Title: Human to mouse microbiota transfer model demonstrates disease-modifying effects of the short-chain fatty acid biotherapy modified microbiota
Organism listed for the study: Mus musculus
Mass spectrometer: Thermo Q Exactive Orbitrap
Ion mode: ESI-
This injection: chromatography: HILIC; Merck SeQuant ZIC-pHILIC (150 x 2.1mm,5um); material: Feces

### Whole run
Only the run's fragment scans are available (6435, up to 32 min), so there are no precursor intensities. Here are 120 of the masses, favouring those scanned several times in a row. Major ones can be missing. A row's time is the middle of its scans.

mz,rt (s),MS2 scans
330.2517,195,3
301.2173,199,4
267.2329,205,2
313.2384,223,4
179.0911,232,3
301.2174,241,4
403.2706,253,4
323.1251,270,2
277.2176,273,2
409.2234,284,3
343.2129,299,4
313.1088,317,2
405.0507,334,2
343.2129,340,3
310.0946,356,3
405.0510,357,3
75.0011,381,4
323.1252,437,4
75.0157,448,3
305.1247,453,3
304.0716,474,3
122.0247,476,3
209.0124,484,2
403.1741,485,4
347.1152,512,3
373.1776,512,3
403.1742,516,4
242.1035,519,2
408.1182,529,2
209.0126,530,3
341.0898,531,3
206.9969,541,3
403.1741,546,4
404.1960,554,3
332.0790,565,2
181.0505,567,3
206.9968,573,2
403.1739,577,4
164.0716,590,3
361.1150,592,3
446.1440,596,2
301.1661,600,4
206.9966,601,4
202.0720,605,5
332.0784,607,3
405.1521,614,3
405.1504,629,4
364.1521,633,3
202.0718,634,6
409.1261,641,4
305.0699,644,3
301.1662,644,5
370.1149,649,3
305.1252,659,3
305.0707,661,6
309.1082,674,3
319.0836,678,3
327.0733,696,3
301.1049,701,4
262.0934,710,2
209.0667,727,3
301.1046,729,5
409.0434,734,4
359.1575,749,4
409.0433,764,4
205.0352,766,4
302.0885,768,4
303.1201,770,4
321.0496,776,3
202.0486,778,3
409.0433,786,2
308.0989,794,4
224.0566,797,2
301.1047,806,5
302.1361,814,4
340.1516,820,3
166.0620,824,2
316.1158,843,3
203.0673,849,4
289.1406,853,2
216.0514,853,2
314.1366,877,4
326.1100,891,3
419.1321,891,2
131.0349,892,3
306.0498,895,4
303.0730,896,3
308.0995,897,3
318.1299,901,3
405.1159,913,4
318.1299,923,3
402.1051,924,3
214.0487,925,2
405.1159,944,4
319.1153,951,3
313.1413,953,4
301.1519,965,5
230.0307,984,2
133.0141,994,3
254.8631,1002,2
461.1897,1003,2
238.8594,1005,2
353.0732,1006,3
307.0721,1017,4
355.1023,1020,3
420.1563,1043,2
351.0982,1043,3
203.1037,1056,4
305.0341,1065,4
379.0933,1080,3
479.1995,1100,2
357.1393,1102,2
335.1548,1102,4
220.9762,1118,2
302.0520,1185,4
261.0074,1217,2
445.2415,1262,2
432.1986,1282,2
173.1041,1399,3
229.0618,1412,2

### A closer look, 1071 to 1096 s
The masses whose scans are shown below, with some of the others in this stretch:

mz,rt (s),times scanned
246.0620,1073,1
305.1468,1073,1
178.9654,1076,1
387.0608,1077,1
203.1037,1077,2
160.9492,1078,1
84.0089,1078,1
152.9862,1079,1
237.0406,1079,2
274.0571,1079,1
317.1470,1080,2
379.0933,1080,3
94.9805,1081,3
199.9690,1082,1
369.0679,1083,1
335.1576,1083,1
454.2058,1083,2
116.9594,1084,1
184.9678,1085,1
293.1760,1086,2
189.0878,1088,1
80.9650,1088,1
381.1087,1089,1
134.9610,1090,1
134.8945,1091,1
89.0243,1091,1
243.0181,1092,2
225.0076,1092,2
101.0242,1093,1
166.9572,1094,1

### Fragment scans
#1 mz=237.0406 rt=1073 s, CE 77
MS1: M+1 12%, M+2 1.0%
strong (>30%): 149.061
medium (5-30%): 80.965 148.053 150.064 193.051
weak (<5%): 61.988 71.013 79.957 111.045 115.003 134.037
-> Ion C11H9O6-, likely [M-H]- of C11H10O6; structure open.
Chance of each structure for C11H10O6 [M-H]-: O=C(O)CC(=Cc1ccc(O)c(O)c1)C(=O)O (in silico) (0.10); none of these (0.90)
Peak formulas, by exact mass: 115.003: C4H3O4-; 149.061: C9H9O2-; 193.051: C10H9O4-

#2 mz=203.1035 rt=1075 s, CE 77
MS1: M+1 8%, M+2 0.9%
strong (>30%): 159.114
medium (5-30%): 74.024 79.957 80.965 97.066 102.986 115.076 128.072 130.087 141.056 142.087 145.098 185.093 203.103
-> Ion formula C8H15N2O4-; adduct and structure open.
Peak formulas, by exact mass: 74.024: C2H4NO2-; 97.066: C6H9O-; 115.076: C6H11O2-; 128.072: C6H10NO2-; 130.087: C6H12NO2-; 141.056: C7H9O3-; 142.087: C7H12NO2-; 145.098: C6H13N2O2-; 159.114: C7H15N2O2-; 185.093: C8H13N2O3-; 203.103: C8H15N2O4- precursor

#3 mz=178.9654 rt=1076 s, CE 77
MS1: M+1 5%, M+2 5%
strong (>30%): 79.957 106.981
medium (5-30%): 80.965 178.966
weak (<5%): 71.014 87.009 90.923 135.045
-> Ion C4H3O6S-, likely [M-H]- of C4H4O6S; structure open.
Peak formulas, by exact mass: 80.965: HO3S-; 106.981: C2H3O3S-; 178.966: C4H3O6S- precursor

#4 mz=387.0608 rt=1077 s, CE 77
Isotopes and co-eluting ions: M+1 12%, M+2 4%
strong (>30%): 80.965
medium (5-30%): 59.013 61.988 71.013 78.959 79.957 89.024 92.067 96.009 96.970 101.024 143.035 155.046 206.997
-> Ion C12H19O12S-, likely [M-H]- of C12H20O12S; structure open.
Peak formulas, by exact mass: 59.013: C2H3O2-; 71.013: C3H3O2-; 80.965: HO3S-; 89.024: C3H5O3-; 101.024: C4H5O3-; 143.035: C6H7O4-; 206.997: C6H7O6S-

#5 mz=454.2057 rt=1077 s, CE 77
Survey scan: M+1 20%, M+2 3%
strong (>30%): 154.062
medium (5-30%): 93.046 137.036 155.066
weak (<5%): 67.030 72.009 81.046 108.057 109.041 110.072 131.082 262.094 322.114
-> Candidate ion formulas, none certain: C18H28N7O7- 0.35. Small ions: 154.062 C6H8N3O2-, 93.046 C5H5N2-.

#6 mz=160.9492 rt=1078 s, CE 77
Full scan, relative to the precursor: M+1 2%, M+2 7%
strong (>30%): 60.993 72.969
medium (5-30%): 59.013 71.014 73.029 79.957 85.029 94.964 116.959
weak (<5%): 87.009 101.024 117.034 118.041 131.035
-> No confident match or formula.

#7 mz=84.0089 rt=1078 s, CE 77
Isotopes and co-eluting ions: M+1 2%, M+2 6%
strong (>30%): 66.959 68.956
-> Ion formula probably C3H2NO2-.

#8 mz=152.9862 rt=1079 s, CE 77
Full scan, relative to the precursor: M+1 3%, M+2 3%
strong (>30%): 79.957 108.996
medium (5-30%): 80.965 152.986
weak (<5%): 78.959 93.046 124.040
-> Ion C3H5O5S-, likely [M-H]- of C3H6O5S; structure open.
Chance of each structure for C3H6O5S [M-H]-: 2-sulfopropanoic acid, CC(C(=O)O)S(=O)(=O)O (0.48); none of these (0.52)
Peak formulas, by exact mass: 80.965: HO3S-; 108.996: C2H5O3S-; 152.986: C3H5O5S- precursor

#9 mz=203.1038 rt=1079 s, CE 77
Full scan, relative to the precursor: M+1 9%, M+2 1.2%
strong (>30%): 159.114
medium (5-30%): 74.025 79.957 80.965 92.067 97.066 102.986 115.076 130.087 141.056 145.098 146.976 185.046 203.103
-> Ion formula C8H15N2O4-; adduct and structure open.
Peak formulas, by exact mass: 74.025: C2H4NO2-; 97.066: C6H9O-; 115.076: C6H11O2-; 130.087: C6H12NO2-; 141.056: C7H9O3-; 145.098: C6H13N2O2-; 159.114: C7H15N2O2-; 203.103: C8H15N2O4- precursor

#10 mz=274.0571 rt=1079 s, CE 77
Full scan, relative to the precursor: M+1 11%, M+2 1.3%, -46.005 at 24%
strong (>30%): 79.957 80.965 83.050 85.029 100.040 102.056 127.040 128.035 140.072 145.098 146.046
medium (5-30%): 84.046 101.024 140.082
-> Ion formula probably C10H12NO8-.
Peak formulas, by exact mass: 83.050: C5H7O-; 84.046: C4H6NO-; 85.029: C4H5O2-; 100.040: C4H6NO2-; 101.024: C4H5O3-; 102.056: C4H8NO2-; 127.040: C6H7O3-; 128.035: C5H6NO3-; 140.072: C7H10NO2-; 146.046: C5H8NO4-

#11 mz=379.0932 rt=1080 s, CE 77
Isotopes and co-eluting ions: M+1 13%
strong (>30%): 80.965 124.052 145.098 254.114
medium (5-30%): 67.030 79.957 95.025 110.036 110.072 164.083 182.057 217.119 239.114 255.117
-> Candidate ion formulas, none certain: C12H19N4O8S- 0.18. Small ions: 145.098 C6H13N2O2-, 124.052 C5H6N3O-, 110.072 C5H8N3-, 110.036 C4H4N3O-, 95.025 C4H3N2O-, 67.030 C3H3N2-.

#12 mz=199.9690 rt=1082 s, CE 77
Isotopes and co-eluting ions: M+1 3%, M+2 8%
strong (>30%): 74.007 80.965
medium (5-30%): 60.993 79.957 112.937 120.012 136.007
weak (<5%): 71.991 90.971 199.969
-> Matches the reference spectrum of Cysteine-S-sulfate. Formula C3H7NO5S2, ion [M-H]-, structure NC(CSS(=O)(=O)O)C(=O)O.
Peak formulas, by exact mass: 74.007: C2H4NS-; 80.965: HO3S-; 112.937: HO3S2-; 120.012: C3H6NO2S-; 136.007: C3H6NO3S-; 199.969: C3H6NO5S2- precursor

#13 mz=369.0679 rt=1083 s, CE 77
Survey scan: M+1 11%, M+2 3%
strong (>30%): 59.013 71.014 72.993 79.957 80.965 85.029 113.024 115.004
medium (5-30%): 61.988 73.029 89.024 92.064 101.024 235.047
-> Ion formula C12H17O13-; adduct and structure open.
Peak formulas, by exact mass: 59.013: C2H3O2-; 71.014: C3H3O2-; 72.993: C2HO3-; 73.029: C3H5O2-; 85.029: C4H5O2-; 89.024: C3H5O3-; 101.024: C4H5O3-; 113.024: C5H5O3-; 115.004: C4H3O4-

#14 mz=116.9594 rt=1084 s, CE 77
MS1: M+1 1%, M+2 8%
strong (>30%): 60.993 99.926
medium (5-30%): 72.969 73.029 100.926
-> Reads as inorganic or metal-containing ion.

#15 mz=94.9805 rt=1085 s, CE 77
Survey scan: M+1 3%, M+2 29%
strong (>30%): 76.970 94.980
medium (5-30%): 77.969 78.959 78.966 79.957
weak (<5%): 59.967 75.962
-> Reads as inorganic or metal-containing ion. This scan alone may not settle the call.

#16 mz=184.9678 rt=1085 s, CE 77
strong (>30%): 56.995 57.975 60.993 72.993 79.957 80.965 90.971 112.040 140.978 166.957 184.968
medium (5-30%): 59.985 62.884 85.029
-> Precursor loses H2O to 166.957, CO2 to 140.978.

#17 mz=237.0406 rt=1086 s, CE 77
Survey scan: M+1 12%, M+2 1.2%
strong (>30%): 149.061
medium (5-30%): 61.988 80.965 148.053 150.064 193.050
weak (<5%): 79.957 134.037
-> Ion C11H9O6-, likely [M-H]- of C11H10O6; structure open.
Chance of each structure for C11H10O6 [M-H]-: O=C(O)CC(=Cc1ccc(O)c(O)c1)C(=O)O (in silico) (0.10); none of these (0.90)
Peak formulas, by exact mass: 149.061: C9H9O2-; 193.050: C10H9O4-

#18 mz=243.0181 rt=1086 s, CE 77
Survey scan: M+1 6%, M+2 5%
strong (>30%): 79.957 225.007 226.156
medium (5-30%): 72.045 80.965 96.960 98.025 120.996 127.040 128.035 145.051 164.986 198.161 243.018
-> Ion C6H11O8S-, likely [M-H]- of C6H12O8S; structure open.
Peak formulas, by exact mass: 80.965: HO3S-; 96.960: HO4S-; 120.996: C3H5O3S-; 127.040: C6H7O3-; 145.051: C6H9O4-; 164.986: C4H5O5S-; 225.007: C6H9O7S-; 243.018: C6H11O8S- precursor

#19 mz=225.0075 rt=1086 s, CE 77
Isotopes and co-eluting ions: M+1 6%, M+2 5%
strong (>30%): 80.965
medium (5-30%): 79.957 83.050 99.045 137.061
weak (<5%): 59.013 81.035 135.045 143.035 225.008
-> Ion formula C6H9O7S-; adduct and structure open.
Peak formulas, by exact mass: 80.965: HO3S-; 83.050: C5H7O-; 99.045: C5H7O2-; 143.035: C6H7O4-; 225.008: C6H9O7S- precursor

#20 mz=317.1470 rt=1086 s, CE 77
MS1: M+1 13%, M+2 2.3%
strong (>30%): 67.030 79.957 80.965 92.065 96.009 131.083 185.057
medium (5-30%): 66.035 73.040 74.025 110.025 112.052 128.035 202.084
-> Small ions: 131.083 C5H11N2O2-, 128.035 C5H6NO3-, 112.052 C4H6N3O-, 110.025 C5H4NO2-, 96.009 C4H2NO2-, 74.025 C2H4NO2-, 73.040 C2H5N2O-, 67.030 C3H3N2-, 66.035 C4H4N-.

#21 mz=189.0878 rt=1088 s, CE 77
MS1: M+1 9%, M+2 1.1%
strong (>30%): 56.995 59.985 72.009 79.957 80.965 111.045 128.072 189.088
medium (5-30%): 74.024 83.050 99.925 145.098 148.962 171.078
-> [M-H]- of C7H14N2O4; best candidate, uncertain: 2,6-diaminopimelic acid, NC(CCCC(N)C(=O)O)C(=O)O.
Chance of each structure for C7H14N2O4 [M-H]-: 2,6-diaminopimelic acid, NC(CCCC(N)C(=O)O)C(=O)O (0.57); 2-amino-6-[formyl(hydroxy)amino]hexanoic acid, NC(CCCCN(O)C=O)C(=O)O (0.08); 2-amino-5-(carboxymethylamino)pentanoic acid, NC(CCCNCC(=O)O)C(=O)O (0.05); none of these (0.30)
Peak formulas, by exact mass: 72.009: C2H2NO2-; 74.024: C2H4NO2-; 83.050: C5H7O-; 111.045: C6H7O2-; 128.072: C6H10NO2-; 145.098: C6H13N2O2-; 171.078: C7H11N2O3-; 189.088: C7H13N2O4- precursor

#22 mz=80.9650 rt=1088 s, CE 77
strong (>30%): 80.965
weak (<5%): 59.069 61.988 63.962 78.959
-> Ion formula HO3S-; adduct and structure open. May be an in-source fragment.

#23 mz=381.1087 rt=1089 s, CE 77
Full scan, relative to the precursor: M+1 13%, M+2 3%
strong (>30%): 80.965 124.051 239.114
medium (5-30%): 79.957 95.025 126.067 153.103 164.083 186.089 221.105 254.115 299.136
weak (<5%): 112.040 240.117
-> Candidate ion formulas, none certain: C12H21N4O8S- 0.72. The first would be C12H22N4O8S as [M-H]-. If C12H21N4O8S-: fragments: 299.136 C12H19N4O5-, 254.115 C11H16N3O4-, 239.114 C10H15N4O3-, 221.105 C10H13N4O2-, 186.089 C7H12N3O3-, 164.083 C8H10N3O-, 153.103 C8H13N2O-, 126.067 C5H8N3O-, 124.051 C5H6N3O-, 112.040 C5H6NO2-, 95.025 C4H3N2O-, 80.965 HO3S-.

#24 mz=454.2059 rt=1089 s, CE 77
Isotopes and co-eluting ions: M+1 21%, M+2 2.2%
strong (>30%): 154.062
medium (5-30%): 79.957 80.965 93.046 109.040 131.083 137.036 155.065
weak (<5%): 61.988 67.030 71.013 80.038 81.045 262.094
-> Small ions: 154.062 C6H8N3O2-, 131.083 C5H11N2O2-, 109.040 C5H5N2O-, 93.046 C5H5N2-.

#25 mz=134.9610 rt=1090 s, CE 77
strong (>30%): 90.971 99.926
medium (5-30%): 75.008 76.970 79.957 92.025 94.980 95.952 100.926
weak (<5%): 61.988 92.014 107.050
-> Reads as inorganic or metal-containing ion.

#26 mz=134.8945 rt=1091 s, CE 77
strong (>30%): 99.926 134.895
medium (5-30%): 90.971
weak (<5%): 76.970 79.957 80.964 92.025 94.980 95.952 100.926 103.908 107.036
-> Reads as inorganic or metal-containing ion. The spectrum may be mixed.

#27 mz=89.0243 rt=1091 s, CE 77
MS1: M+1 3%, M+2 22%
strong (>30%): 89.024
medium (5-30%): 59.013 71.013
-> [M-H]- of C3H6O3; a weak lead is Glyceraldehyde, O=CC(O)CO or something close to it.
Peak formulas, by exact mass: 59.013: C2H3O2-; 71.013: C3H3O2-; 89.024: C3H5O3- precursor

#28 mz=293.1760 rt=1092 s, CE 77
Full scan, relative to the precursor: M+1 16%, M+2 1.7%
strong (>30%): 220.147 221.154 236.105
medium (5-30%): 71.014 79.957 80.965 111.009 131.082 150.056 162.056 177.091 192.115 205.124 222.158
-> Ion C17H25O4-, likely [M-H]- of C17H26O4; structure open.
Chance of each structure: CC(C)(C)C1=CC(O)(CCC(=O)O)C=C(C(C)(C)C)C1=O as [M-H]- (0.14); Arteether, CCOC1OC2OC3(C)CCC4C(C)CCC(C1C)C24OO3 as [M-H-H2O]- (0.10); none of these (0.76)
Peak formulas, by exact mass: 71.014: C3H3O2-; 111.009: C5H3O3-; 177.091: C11H13O2-; 205.124: C13H17O2-; 220.147: C14H20O2-•; 221.154: C14H21O2-; 236.105: C13H16O4-•

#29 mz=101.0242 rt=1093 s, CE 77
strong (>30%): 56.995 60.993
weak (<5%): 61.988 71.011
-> Ion formula probably C4H5O3-. Another ion of the same compound would help confirm this. Much of the strong signal is not assigned to this ion. The spectrum may be mixed.

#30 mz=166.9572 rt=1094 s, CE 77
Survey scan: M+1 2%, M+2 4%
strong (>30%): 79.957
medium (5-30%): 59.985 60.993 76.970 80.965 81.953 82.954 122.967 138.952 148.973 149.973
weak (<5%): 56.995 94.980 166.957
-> Reads as inorganic or metal-containing ion.

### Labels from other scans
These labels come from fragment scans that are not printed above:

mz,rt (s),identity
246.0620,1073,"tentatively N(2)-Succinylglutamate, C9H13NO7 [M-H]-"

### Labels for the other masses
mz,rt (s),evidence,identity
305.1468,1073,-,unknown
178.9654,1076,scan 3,probably C4H4O6S [M-H]-
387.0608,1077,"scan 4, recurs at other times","probably C12H20O12S [M-H]- (perhaps background, or a peak's tail)"
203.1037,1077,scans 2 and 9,C8H15N2O4-
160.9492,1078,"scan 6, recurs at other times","unknown (perhaps background, or a peak's tail)"
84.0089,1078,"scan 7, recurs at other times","tentatively C3H2NO2- (perhaps background, or a peak's tail)"
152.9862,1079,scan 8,probably C3H6O5S [M-H]-
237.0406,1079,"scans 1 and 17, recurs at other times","probably C11H10O6 [M-H]- (perhaps background, or a peak's tail)"
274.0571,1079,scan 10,tentatively C10H12NO8-
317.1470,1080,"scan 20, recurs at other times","unknown (perhaps background, or a peak's tail)"
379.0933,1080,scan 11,unknown
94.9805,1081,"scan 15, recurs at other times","probably an inorganic or metal-containing ion (perhaps background, or a peak's tail)"
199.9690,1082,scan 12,"putatively Cysteine-S-sulfate, C3H7NO5S2 [M-H]-"
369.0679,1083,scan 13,C12H17O13-
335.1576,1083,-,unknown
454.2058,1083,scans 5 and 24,unknown
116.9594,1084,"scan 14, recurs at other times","probably an inorganic or metal-containing ion (perhaps background, or a peak's tail)"
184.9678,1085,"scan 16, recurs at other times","unknown (perhaps background, or a peak's tail)"
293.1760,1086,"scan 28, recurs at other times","probably C17H26O4 [M-H]- (perhaps background, or a peak's tail)"
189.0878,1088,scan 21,"tentatively 2,6-diaminopimelic acid, C7H14N2O4 [M-H]-"
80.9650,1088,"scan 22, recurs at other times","probably HO3S- (perhaps background, or a peak's tail)"
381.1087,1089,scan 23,unknown
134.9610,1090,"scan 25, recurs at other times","probably an inorganic or metal-containing ion (perhaps background, or a peak's tail)"
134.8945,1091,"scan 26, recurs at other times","probably an inorganic or metal-containing ion (perhaps background, or a peak's tail)"
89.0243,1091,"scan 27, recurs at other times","tentatively Glyceraldehyde or an isomer, C3H6O3 [M-H]- (perhaps background, or a peak's tail)"
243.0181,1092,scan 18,probably C6H12O8S [M-H]-
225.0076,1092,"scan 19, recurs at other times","C6H9O7S- (perhaps background, or a peak's tail)"
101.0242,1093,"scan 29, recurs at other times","tentatively C4H5O3- (the spectrum may be mixed) (perhaps background, or a peak's tail)"
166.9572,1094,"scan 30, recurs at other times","probably an inorganic or metal-containing ion (perhaps background, or a peak's tail)"